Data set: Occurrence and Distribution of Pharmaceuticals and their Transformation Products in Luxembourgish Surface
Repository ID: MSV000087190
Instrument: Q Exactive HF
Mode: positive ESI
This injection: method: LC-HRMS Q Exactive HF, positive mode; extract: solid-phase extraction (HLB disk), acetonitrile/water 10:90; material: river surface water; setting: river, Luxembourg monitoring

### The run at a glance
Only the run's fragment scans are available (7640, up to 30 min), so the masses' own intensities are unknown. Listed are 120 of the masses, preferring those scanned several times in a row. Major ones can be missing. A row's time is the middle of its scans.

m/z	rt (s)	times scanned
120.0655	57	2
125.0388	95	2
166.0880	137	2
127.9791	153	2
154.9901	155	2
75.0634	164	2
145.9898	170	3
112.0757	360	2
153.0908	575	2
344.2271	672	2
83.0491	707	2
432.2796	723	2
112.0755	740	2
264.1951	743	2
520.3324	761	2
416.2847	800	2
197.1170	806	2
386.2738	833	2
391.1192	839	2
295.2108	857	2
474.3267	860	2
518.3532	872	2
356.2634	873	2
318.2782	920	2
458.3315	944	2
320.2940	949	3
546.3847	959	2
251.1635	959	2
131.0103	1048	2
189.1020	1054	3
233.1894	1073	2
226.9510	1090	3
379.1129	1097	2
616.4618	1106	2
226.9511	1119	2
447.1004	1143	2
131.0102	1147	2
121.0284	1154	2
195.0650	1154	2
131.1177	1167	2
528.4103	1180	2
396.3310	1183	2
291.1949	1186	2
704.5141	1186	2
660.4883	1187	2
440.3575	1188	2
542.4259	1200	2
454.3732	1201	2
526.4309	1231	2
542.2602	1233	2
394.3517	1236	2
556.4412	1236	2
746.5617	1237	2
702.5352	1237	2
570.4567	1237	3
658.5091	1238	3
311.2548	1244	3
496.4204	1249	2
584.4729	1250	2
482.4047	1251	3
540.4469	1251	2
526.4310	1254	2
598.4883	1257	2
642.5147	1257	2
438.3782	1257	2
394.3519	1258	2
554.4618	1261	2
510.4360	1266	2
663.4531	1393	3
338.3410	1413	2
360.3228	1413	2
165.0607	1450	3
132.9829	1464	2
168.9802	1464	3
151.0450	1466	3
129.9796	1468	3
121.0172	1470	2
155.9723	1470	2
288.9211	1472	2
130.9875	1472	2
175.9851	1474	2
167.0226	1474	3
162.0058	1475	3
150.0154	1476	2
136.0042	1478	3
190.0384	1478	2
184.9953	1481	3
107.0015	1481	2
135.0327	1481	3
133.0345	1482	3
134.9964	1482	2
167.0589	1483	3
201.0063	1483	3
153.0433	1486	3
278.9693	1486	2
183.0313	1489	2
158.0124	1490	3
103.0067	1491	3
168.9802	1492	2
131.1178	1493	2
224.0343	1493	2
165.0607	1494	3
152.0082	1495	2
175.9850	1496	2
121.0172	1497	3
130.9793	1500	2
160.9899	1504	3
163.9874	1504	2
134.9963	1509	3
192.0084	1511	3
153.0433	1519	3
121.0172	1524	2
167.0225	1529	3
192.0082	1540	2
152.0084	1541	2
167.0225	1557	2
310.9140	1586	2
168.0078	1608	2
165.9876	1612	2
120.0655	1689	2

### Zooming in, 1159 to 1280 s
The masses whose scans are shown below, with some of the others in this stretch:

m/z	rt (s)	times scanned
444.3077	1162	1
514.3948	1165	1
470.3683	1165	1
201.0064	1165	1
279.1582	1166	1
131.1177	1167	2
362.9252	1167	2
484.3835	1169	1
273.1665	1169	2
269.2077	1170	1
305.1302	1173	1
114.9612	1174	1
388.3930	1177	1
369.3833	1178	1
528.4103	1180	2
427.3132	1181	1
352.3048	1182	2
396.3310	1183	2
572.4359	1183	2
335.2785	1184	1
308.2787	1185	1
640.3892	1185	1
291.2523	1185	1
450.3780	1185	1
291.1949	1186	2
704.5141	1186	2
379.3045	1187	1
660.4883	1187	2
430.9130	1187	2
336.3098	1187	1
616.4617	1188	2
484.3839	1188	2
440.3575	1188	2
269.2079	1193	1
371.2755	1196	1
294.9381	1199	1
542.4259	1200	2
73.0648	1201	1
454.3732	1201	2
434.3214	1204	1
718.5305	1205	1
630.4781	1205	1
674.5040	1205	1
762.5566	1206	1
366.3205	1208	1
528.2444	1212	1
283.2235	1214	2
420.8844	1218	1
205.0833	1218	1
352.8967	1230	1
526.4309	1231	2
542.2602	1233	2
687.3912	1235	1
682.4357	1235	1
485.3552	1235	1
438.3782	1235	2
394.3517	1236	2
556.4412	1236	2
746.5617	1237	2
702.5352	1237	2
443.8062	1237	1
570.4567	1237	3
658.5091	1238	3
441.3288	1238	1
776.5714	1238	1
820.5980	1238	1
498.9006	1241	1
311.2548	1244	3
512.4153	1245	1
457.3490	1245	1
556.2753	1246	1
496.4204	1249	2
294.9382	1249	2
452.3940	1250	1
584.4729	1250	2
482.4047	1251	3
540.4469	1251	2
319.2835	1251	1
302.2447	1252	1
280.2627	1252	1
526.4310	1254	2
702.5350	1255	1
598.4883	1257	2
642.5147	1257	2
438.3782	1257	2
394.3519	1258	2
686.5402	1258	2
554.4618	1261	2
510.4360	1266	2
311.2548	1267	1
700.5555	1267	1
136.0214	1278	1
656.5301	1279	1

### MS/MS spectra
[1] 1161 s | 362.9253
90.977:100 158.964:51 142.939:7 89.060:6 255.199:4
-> Reads as salt cluster ion.

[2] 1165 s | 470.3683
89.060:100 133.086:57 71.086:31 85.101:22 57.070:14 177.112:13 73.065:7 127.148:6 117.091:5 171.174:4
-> [M+NH4]+ of C23H48O8; a weak lead is CCCCCCCCCOCCOCCOCCOCCOCCOCCOCCO or something close to it. Class: Organooxygen compounds.
Possible structures for C23H48O8 [M+NH4]+ (probability):
CCCCCCCCCOCCOCCOCCOCCOCCOCCOCCO, p=0.41
CCC(C)CCCCCOCCOCCOCCOCCOCCOCCOCCO (in silico), p=0.03
CC(C)CCCCCCOCCOCCOCCOCCOCCOCCOCCO (in silico), p=0.03
something else, p=0.53
Peaks:
177.112 = C8H17O4+
171.174 = C11H23O+
133.086 = C6H13O3+
127.148 = C9H19+
117.091 = C6H13O2+
89.060 = C4H9O2+
85.101 = C6H13+
73.065 = C4H9O+
71.086 = C5H11+
57.070 = C4H9+

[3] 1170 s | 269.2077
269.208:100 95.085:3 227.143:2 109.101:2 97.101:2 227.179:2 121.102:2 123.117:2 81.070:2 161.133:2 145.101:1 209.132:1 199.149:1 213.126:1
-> Tentative composition C14H30NaO3+. This ion alone may not settle the call.

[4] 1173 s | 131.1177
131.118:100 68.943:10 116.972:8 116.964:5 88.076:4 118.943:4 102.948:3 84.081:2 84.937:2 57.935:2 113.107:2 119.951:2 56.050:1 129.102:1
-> Ion formula C6H15N2O+; adduct and structure open.

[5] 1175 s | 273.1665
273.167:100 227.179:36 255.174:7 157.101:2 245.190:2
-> Low-mass fragments fit 157.101 C12H13+. Candidate ion formulas, none certain: C18H25S+ 0.08. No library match.

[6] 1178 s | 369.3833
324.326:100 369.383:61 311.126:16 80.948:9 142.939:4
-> Ion C23H49N2O+, likely [M+H]+ of C23H48N2O; structure open.
Possible structures for C23H48N2O [M+H]+ (probability):
Stearamidopropyl dimethylamine, CCCCCCCCCCCCCCCCCC(=O)NCCCN(C)C, p=0.49
N-[3-(dimethylamino)propyl]-16-methylheptadecanamide, CC(C)CCCCCCCCCCCCCCC(=O)NCCCN(C)C, p=0.26
N-[1-(dimethylamino)propan-2-yl]octadecanamide, CCCCCCCCCCCCCCCCCC(=O)NC(C)CN(C)C, p=0.04
something else, p=0.21
Peaks:
369.383 = C23H49N2O+ (precursor)
324.326 = C21H42NO+

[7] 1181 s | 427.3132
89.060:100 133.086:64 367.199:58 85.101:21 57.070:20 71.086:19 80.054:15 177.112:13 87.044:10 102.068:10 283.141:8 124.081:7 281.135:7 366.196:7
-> Low-mass fragments fit 89.060 C4H9O2+, 87.044 C4H7O2+, 85.101 C6H13+, 71.086 C5H11+, 57.070 C4H9+. Formula: undetermined. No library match.

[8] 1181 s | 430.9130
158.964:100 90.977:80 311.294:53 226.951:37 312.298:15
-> Reads as salt cluster ion.

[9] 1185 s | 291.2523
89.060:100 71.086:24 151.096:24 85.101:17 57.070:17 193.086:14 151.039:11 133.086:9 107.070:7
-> [M+H]+ of C16H34O4; a weak lead is 2-[2-(2-decoxyethoxy)ethoxy]ethanol, CCCCCCCCCCOCCOCCOCCO or something close to it. Class: Organooxygen compounds.
Peaks:
151.096 = C6H15O4+
107.070 = C4H11O3+
85.101 = C6H13+
71.086 = C5H11+
57.070 = C4H9+

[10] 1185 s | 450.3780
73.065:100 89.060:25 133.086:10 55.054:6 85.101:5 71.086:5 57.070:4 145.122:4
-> Tentative composition C24H52NO6+. A better scan would help confirm this.
Peaks:
145.122 = C8H17O2+
85.101 = C6H13+
73.065 = C4H9O+
71.086 = C5H11+
57.070 = C4H9+
55.054 = C4H7+

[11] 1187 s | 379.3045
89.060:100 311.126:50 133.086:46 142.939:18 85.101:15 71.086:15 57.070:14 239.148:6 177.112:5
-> [M+H]+ of C20H42O6; a weak lead is 2-[2-[2-[2-(2-decoxyethoxy)ethoxy]ethoxy]ethoxy]ethanol, CCCCCCCCCCOCCOCCOCCOCCOCCO or something close to it. Class: Organooxygen compounds.
Peaks:
239.148 = C10H23O6+
177.112 = C8H17O4+
133.086 = C6H13O3+
89.060 = C4H9O2+
85.101 = C6H13+
71.086 = C5H11+
57.070 = C4H9+

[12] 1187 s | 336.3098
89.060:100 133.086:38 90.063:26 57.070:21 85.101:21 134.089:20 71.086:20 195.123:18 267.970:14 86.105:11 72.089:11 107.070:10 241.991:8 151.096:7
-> Low-mass fragments fit 107.070 C4H11O3+, 89.060 C4H9O2+, 85.101 C6H13+, 71.086 C5H11+, 57.070 C4H9+. Formula: undetermined. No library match.

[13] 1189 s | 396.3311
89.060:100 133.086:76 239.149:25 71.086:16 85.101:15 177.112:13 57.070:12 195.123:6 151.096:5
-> Appears at about the same time as scan 11, and the two masses fit one molecule, C20H42O6, as [M+H]+ there and [M+NH4]+ here. [M+NH4]+ of C20H42O6; a weak lead is 2-[2-[2-[2-(2-decoxyethoxy)ethoxy]ethoxy]ethoxy]ethanol, CCCCCCCCCCOCCOCCOCCOCCOCCO or something close to it.
Peaks:
239.149 = C10H23O6+
195.123 = C8H19O5+
177.112 = C8H17O4+
151.096 = C6H15O4+
133.086 = C6H13O3+
89.060 = C4H9O2+
85.101 = C6H13+
71.086 = C5H11+
57.070 = C4H9+

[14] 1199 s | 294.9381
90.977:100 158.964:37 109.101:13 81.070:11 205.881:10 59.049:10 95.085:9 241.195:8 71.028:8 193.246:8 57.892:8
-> Low-mass fragments fit 81.070 C6H9+, 59.049 C3H7O+. Formula: undetermined. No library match.

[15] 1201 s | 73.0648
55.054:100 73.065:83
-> Ion C4H9O+, likely [M+H]+ of C4H8O; structure open. Class: Organooxygen compounds.
Possible structures for C4H8O [M+H]+ (probability):
Butanone, CCC(C)=O, p=0.47
2-methylpropanal, CC(C)C=O, p=0.11
something else, p=0.42
Peaks:
73.065 = C4H9O+ (precursor)
55.054 = C4H7+

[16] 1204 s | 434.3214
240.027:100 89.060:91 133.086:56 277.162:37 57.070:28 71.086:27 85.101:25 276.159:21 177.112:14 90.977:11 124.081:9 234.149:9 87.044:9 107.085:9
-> Low-mass fragments fit 107.085 C8H11+, 89.060 C4H9O2+, 87.044 C4H7O2+, 85.101 C6H13+, 71.086 C5H11+, 57.070 C4H9+. Formula: undetermined. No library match.

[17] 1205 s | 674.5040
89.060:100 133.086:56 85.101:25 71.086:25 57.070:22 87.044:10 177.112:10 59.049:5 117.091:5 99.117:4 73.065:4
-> [M+NH4]+ of C33H68O12; a weak lead is CCCCCCCCCCCOCCOCCOCCOCCOCCOCCOCCOCCOCCOCCOCCO or something close to it.
Peaks:
177.112 = C8H17O4+
133.086 = C6H13O3+
117.091 = C6H13O2+
99.117 = C7H15+
89.060 = C4H9O2+
87.044 = C4H7O2+
85.101 = C6H13+
73.065 = C4H9O+
71.086 = C5H11+
59.049 = C3H7O+
57.070 = C4H9+

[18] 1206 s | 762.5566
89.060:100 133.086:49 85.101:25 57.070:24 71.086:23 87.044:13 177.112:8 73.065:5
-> Ion C37H80NO14+, likely [M+NH4]+ of C37H76O14; structure open.
Possible structures for C37H76O14 [M+NH4]+ (probability):
CCCCCCCCCCCOCCOCCOCCOCCOCCOCCOCCOCCOCCOCCOCCOCCOCCO, p=0.46
something else, p=0.54
Peaks:
177.112 = C8H17O4+
133.086 = C6H13O3+
89.060 = C4H9O2+
87.044 = C4H7O2+
85.101 = C6H13+
73.065 = C4H9O+
71.086 = C5H11+
57.070 = C4H9+

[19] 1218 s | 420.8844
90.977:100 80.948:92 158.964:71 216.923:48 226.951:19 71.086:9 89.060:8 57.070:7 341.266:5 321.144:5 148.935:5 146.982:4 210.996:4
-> Reads as inorganic or metal-containing ion.

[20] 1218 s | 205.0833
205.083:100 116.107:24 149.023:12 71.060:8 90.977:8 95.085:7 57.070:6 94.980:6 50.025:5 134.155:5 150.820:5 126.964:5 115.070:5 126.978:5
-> Low-mass fragments fit 95.085 C7H11+, 71.060 C3H7N2+, 57.070 C4H9+. Formula: undetermined. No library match.

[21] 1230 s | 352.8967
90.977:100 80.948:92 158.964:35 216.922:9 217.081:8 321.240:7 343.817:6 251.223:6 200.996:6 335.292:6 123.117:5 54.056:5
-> Reads as inorganic or metal-containing ion.

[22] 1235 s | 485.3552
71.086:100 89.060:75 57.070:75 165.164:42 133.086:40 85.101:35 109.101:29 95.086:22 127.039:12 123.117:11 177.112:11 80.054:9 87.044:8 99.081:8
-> Low-mass fragments fit 165.164 C12H21+, 123.117 C9H15+, 109.101 C8H13+, 95.086 C7H11+, 89.060 C4H9O2+, 87.044 C4H7O2+, 85.101 C6H13+, 71.086 C5H11+, 57.070 C4H9+. Formula: undetermined. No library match.

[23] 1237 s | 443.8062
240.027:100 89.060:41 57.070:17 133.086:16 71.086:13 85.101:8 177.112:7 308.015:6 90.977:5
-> Low-mass fragments fit 89.060 C4H9O2+, 85.101 C6H13+, 71.086 C5H11+, 57.070 C4H9+. Formula: undetermined. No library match.

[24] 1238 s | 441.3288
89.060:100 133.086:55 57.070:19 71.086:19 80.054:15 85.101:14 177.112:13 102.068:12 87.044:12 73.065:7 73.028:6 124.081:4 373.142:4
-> Low-mass fragments fit 89.060 C4H9O2+, 87.044 C4H7O2+, 85.101 C6H13+, 73.028 C3H5O2+, 71.086 C5H11+, 57.070 C4H9+. Formula: undetermined. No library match.

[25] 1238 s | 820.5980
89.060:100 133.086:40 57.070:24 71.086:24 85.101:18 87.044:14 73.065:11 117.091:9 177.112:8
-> Ion C40H86NO15+, likely [M+NH4]+ of C40H82O15; structure open.
Possible structures for C40H82O15 [M+NH4]+ (probability):
CCCCCCCCCCCCOCCOCCOCCOCCOCCOCCOCCOCCOCCOCCOCCOCCOCCOCCO, p=0.42
something else, p=0.58
Peaks:
177.112 = C8H17O4+
133.086 = C6H13O3+
117.091 = C6H13O2+
89.060 = C4H9O2+
87.044 = C4H7O2+
85.101 = C6H13+
73.065 = C4H9O+
71.086 = C5H11+
57.070 = C4H9+

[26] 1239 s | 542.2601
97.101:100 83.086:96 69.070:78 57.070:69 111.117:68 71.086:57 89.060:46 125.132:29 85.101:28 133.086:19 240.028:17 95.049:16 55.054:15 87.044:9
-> Ion C27H44NO6S2+, likely [M+NH4]+ of C27H40O6S2; structure open. This ion alone may not settle the call.
Peaks:
125.132 = C9H17+
111.117 = C8H15+
97.101 = C7H13+
95.049 = C6H7O+
87.044 = C4H7O2+
85.101 = C6H13+
83.086 = C6H11+
71.086 = C5H11+
69.070 = C5H9+
57.070 = C4H9+
55.054 = C4H7+

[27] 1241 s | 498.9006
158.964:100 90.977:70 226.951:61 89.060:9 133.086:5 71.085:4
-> Reads as salt cluster ion.

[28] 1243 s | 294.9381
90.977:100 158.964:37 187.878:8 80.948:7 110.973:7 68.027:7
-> Reads as salt cluster ion.

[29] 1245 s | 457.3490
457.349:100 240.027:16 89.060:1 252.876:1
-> Ion formula C24H50NaO6+; adduct and structure open. This ion alone may not settle the call.

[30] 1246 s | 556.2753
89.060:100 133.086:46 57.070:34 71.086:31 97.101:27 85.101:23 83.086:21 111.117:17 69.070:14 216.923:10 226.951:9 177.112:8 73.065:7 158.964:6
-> Tentative composition C28H46NO6S2+. This ion alone may not settle the call.
Peaks:
111.117 = C8H15+
97.101 = C7H13+
85.101 = C6H13+
83.086 = C6H11+
73.065 = C4H9O+
71.086 = C5H11+
69.070 = C5H9+
57.070 = C4H9+

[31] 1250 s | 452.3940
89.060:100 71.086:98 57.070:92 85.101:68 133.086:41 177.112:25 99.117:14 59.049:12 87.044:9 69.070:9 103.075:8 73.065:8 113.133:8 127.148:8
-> [M+NH4]+ of C24H50O6; a weak lead is CCCCCCCCCCCCCCOCCOCCOCCOCCOCCO or something close to it. Class: Organooxygen compounds.
Possible structures for C24H50O6 [M+NH4]+ (probability):
CCCCCCCCCCCCCCOCCOCCOCCOCCOCCO, p=0.32
something else, p=0.68
Peaks:
127.148 = C9H19+
113.133 = C8H17+
103.075 = C5H11O2+
99.117 = C7H15+
87.044 = C4H7O2+
85.101 = C6H13+
73.065 = C4H9O+
71.086 = C5H11+
69.070 = C5H9+
59.049 = C3H7O+
57.070 = C4H9+

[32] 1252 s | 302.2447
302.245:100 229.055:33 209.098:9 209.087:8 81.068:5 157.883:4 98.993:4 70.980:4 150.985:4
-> Ion formula C18H33NNaO+; adduct and structure open. This ion alone may not settle the call.

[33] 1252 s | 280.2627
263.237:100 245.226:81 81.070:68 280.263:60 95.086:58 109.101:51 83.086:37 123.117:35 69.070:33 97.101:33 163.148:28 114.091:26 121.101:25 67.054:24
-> Probably FA 18:2 amide, C18H33NO, as [M+H]+.
Peaks:
280.263 = C18H34NO+ (precursor)
263.237 = C18H31O+
245.226 = C18H29+
163.148 = C12H19+
123.117 = C9H15+
121.101 = C9H13+
114.091 = C6H12NO+
109.101 = C8H13+
97.101 = C7H13+
95.086 = C7H11+
83.086 = C6H11+
81.070 = C6H9+
69.070 = C5H9+
67.054 = C5H7+

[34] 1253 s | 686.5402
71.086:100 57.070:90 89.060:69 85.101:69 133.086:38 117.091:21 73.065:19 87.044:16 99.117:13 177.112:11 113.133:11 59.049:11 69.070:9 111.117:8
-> [M+NH4]+ of C35H72O11; a weak lead is CCCCCCCCCCCCCCCOCCOCCOCCOCCOCCOCCOCCOCCOCCOCCO or something close to it. Class: Organooxygen compounds.
Possible structures for C35H72O11 [M+NH4]+ (probability):
CCCCCCCCCCCCCCCOCCOCCOCCOCCOCCOCCOCCOCCOCCOCCO, p=0.40
something else, p=0.60
Peaks:
177.112 = C8H17O4+
133.086 = C6H13O3+
117.091 = C6H13O2+
113.133 = C8H17+
111.117 = C8H15+
99.117 = C7H15+
89.060 = C4H9O2+
87.044 = C4H7O2+
85.101 = C6H13+
73.065 = C4H9O+
71.086 = C5H11+
69.070 = C5H9+
59.049 = C3H7O+
57.070 = C4H9+

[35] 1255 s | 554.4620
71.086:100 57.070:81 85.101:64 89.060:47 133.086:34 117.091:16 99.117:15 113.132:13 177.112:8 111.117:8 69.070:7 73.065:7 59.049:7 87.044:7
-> [M+NH4]+ of C29H60O8; a weak lead is CCCCCCCCCCCCCCCOCCOCCOCCOCCOCCOCCOCCO or something close to it. Class: Organooxygen compounds.
Peaks:
117.091 = C6H13O2+
113.132 = C8H17+
111.117 = C8H15+
99.117 = C7H15+
87.044 = C4H7O2+
85.101 = C6H13+
73.065 = C4H9O+
71.086 = C5H11+
69.070 = C5H9+
59.049 = C3H7O+
57.070 = C4H9+

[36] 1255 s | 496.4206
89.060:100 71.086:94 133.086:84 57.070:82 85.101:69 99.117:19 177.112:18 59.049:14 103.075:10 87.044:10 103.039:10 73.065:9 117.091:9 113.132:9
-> Ion C26H58NO7+, likely [M+NH4]+ of C26H54O7; structure open. Class: Organooxygen compounds.
Possible structures for C26H54O7 [M+NH4]+ (probability):
3,6,9,12,15,18-Hexaoxadotriacontan-1-ol, CCCCCCCCCCCCCCOCCOCCOCCOCCOCCOCCO, p=0.06
CCCCCCCCCCCCCOCCOCCOCCOCCOCCOCCOC, p=0.04
something else, p=0.90
Peaks:
117.091 = C6H13O2+
113.132 = C8H17+
103.075 = C5H11O2+
103.039 = C4H7O3+
99.117 = C7H15+
87.044 = C4H7O2+
85.101 = C6H13+
73.065 = C4H9O+
71.086 = C5H11+
59.049 = C3H7O+
57.070 = C4H9+

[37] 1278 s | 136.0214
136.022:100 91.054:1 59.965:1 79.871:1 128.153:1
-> Tentative composition C7H6NS+.

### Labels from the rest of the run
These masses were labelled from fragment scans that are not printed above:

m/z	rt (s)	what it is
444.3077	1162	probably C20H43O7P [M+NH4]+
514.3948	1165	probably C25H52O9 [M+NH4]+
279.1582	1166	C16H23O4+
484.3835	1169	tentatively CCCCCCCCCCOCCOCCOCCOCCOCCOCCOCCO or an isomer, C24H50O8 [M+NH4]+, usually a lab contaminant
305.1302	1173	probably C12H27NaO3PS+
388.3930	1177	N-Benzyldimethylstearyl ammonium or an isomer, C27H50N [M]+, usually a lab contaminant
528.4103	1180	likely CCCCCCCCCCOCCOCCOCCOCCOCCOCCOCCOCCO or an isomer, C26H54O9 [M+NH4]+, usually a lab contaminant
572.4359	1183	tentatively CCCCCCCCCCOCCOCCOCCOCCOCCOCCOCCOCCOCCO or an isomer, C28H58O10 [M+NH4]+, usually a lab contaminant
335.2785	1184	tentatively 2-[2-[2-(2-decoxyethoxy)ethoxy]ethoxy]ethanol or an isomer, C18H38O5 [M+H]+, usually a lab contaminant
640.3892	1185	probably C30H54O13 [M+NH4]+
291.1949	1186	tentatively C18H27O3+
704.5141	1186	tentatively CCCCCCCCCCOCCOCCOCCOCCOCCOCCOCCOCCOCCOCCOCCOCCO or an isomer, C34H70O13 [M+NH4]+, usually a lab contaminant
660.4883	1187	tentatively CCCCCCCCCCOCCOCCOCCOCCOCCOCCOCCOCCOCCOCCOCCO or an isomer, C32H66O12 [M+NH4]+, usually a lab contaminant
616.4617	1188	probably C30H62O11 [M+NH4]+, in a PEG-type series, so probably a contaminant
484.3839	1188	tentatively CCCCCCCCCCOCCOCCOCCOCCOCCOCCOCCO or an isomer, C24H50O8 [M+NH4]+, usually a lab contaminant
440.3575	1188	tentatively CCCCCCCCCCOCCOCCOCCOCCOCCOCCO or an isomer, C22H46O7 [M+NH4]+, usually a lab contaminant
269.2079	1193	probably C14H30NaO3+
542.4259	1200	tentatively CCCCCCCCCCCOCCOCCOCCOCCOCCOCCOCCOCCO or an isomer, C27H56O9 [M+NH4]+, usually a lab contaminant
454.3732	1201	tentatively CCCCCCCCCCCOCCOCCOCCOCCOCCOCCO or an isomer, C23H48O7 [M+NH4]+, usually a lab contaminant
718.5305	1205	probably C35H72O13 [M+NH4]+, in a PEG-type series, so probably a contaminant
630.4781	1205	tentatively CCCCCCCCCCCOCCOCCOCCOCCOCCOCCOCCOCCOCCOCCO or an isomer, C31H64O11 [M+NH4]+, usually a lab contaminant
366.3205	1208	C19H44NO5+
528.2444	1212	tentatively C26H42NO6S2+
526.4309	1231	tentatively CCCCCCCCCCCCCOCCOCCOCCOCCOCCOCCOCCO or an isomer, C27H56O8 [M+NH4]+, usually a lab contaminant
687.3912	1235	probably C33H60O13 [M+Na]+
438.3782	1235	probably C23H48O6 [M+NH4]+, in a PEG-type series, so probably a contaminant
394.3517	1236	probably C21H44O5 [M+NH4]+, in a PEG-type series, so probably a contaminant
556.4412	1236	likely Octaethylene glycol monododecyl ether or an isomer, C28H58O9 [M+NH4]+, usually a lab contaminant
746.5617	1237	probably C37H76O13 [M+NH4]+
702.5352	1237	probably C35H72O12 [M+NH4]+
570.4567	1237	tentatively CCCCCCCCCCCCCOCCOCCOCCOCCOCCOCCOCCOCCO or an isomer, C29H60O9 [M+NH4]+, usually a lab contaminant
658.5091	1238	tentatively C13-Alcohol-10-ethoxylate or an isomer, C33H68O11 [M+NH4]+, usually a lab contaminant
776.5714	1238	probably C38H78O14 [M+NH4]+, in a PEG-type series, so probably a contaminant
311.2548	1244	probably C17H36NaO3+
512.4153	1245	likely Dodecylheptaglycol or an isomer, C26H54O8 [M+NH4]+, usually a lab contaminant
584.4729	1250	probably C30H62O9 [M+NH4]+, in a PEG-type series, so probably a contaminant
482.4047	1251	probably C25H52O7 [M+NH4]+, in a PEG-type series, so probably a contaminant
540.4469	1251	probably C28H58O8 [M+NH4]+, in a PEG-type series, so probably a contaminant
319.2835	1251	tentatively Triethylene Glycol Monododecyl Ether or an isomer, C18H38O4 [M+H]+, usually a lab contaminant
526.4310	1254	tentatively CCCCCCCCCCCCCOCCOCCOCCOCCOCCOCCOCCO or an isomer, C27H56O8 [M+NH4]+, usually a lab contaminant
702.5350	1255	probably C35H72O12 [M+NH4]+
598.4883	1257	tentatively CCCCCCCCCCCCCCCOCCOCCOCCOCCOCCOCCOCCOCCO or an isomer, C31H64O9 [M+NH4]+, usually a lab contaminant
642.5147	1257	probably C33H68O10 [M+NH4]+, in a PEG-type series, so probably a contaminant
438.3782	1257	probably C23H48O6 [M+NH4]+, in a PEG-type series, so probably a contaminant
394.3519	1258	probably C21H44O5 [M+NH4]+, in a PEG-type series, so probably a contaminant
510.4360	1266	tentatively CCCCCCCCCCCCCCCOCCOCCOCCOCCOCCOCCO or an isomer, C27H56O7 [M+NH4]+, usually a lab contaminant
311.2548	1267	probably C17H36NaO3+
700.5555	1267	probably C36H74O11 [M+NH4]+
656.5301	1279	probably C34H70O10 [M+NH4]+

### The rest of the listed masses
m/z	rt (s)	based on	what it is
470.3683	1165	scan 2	tentatively CCCCCCCCCOCCOCCOCCOCCOCCOCCOCCO or an isomer, C23H48O8 [M+NH4]+, usually a lab contaminant
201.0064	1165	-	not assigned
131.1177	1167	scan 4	probably C6H15N2O+
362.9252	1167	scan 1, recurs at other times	probably a salt cluster ion (perhaps background, or a peak's tail)
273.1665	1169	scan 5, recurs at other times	not assigned (perhaps background, or a peak's tail)
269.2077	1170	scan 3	tentatively C14H30NaO3+
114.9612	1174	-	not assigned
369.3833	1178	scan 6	probably C23H48N2O [M+H]+
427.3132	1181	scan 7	not assigned
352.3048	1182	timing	probably [M+NH4]+ of the molecule that gives 335.2785 (C18H38O5), usually a lab contaminant
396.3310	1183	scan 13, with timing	probably [M+NH4]+ of the molecule that gives 379.3045 (C20H42O6), usually a lab contaminant
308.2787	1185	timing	probably [M+NH4]+ of the molecule that gives 291.2523 (tentatively 2-[2-(2-decoxyethoxy)ethoxy]ethanol or an isomer), usually a lab contaminant
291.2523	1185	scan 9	tentatively 2-[2-(2-decoxyethoxy)ethoxy]ethanol or an isomer, C16H34O4 [M+H]+, usually a lab contaminant
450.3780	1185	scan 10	tentatively C24H52NO6+
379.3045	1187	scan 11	tentatively 2-[2-[2-[2-(2-decoxyethoxy)ethoxy]ethoxy]ethoxy]ethanol or an isomer, C20H42O6 [M+H]+, usually a lab contaminant
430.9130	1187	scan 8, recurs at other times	probably a salt cluster ion (perhaps background, or a peak's tail)
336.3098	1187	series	likely an ethoxylated polymer, one of a series with steps of C2H4O
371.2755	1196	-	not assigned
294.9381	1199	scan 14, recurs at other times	not assigned (perhaps background, or a peak's tail)
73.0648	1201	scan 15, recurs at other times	probably C4H8O [M+H]+ (perhaps background, or a peak's tail)
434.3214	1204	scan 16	not assigned
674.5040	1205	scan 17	tentatively CCCCCCCCCCCOCCOCCOCCOCCOCCOCCOCCOCCOCCOCCOCCO or an isomer, C33H68O12 [M+NH4]+, usually a lab contaminant
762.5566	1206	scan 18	probably C37H76O14 [M+NH4]+, in a PEG-type series, so probably a contaminant
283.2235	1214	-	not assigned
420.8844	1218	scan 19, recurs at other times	probably an inorganic or metal-containing ion (perhaps background, or a peak's tail)
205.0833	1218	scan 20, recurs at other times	not assigned (perhaps background, or a peak's tail)
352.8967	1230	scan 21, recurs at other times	probably an inorganic or metal-containing ion (perhaps background, or a peak's tail)
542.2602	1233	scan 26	probably C27H40O6S2 [M+NH4]+
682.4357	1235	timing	probably [M+NH4]+ of the molecule that gives 687.3912 (C33H60O13)
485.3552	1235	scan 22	not assigned
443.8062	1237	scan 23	not assigned
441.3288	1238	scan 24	not assigned
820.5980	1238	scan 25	probably C40H82O15 [M+NH4]+, in a PEG-type series, so probably a contaminant
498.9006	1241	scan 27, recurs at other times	probably a salt cluster ion (perhaps background, or a peak's tail)
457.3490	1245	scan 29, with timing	probably [M+Na]+ of the molecule that gives 452.3940 (tentatively CCCCCCCCCCCCCCOCCOCCOCCOCCOCCO or an isomer), usually a lab contaminant
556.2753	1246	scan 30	tentatively C28H46NO6S2+
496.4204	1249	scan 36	probably C26H54O7 [M+NH4]+, in a PEG-type series, so probably a contaminant
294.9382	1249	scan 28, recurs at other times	probably a salt cluster ion (perhaps background, or a peak's tail)
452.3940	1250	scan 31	tentatively CCCCCCCCCCCCCCOCCOCCOCCOCCOCCO or an isomer, C24H50O6 [M+NH4]+, usually a lab contaminant
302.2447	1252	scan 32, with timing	probably [M+Na]+ of the molecule that gives 280.2627 (likely FA 18:2 amide)
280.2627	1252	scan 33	likely FA 18:2 amide, C18H33NO [M+H]+
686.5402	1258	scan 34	tentatively CCCCCCCCCCCCCCCOCCOCCOCCOCCOCCOCCOCCOCCOCCOCCO or an isomer, C35H72O11 [M+NH4]+, usually a lab contaminant
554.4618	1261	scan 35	tentatively CCCCCCCCCCCCCCCOCCOCCOCCOCCOCCOCCOCCO or an isomer, C29H60O8 [M+NH4]+, usually a lab contaminant
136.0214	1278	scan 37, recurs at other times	tentatively C7H6NS+ (perhaps background, or a peak's tail)

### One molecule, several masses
- At 1184 s, 2 masses probably come from one molecule, tentatively 2-[2-[2-(2-decoxyethoxy)ethoxy]ethoxy]ethanol or an isomer (C18H38O5), usually a lab contaminant: 335.2785 [M+H]+ and 352.3048 [M+NH4]+.
- At 1185 s, 2 masses probably come from one molecule, tentatively 2-[2-(2-decoxyethoxy)ethoxy]ethanol or an isomer (C16H34O4), usually a lab contaminant: 291.2523 [M+H]+ and 308.2787 [M+NH4]+.
- At 1187 s, 2 masses probably come from one molecule, tentatively 2-[2-[2-[2-(2-decoxyethoxy)ethoxy]ethoxy]ethoxy]ethanol or an isomer (C20H42O6), usually a lab contaminant: 379.3045 [M+H]+ and 396.3310 [M+NH4]+.
- At 1235 s, 2 masses probably come from one molecule, C33H60O13: 687.3912 [M+Na]+ and 682.4357 [M+NH4]+.
- At 1250 s, 2 masses probably come from one molecule, tentatively CCCCCCCCCCCCCCOCCOCCOCCOCCOCCO or an isomer (C24H50O6), usually a lab contaminant: 452.3940 [M+NH4]+ and 457.3490 [M+Na]+.
- At 1252 s, 2 masses probably come from one molecule, likely FA 18:2 amide (C18H33NO): 280.2627 [M+H]+ and 302.2447 [M+Na]+.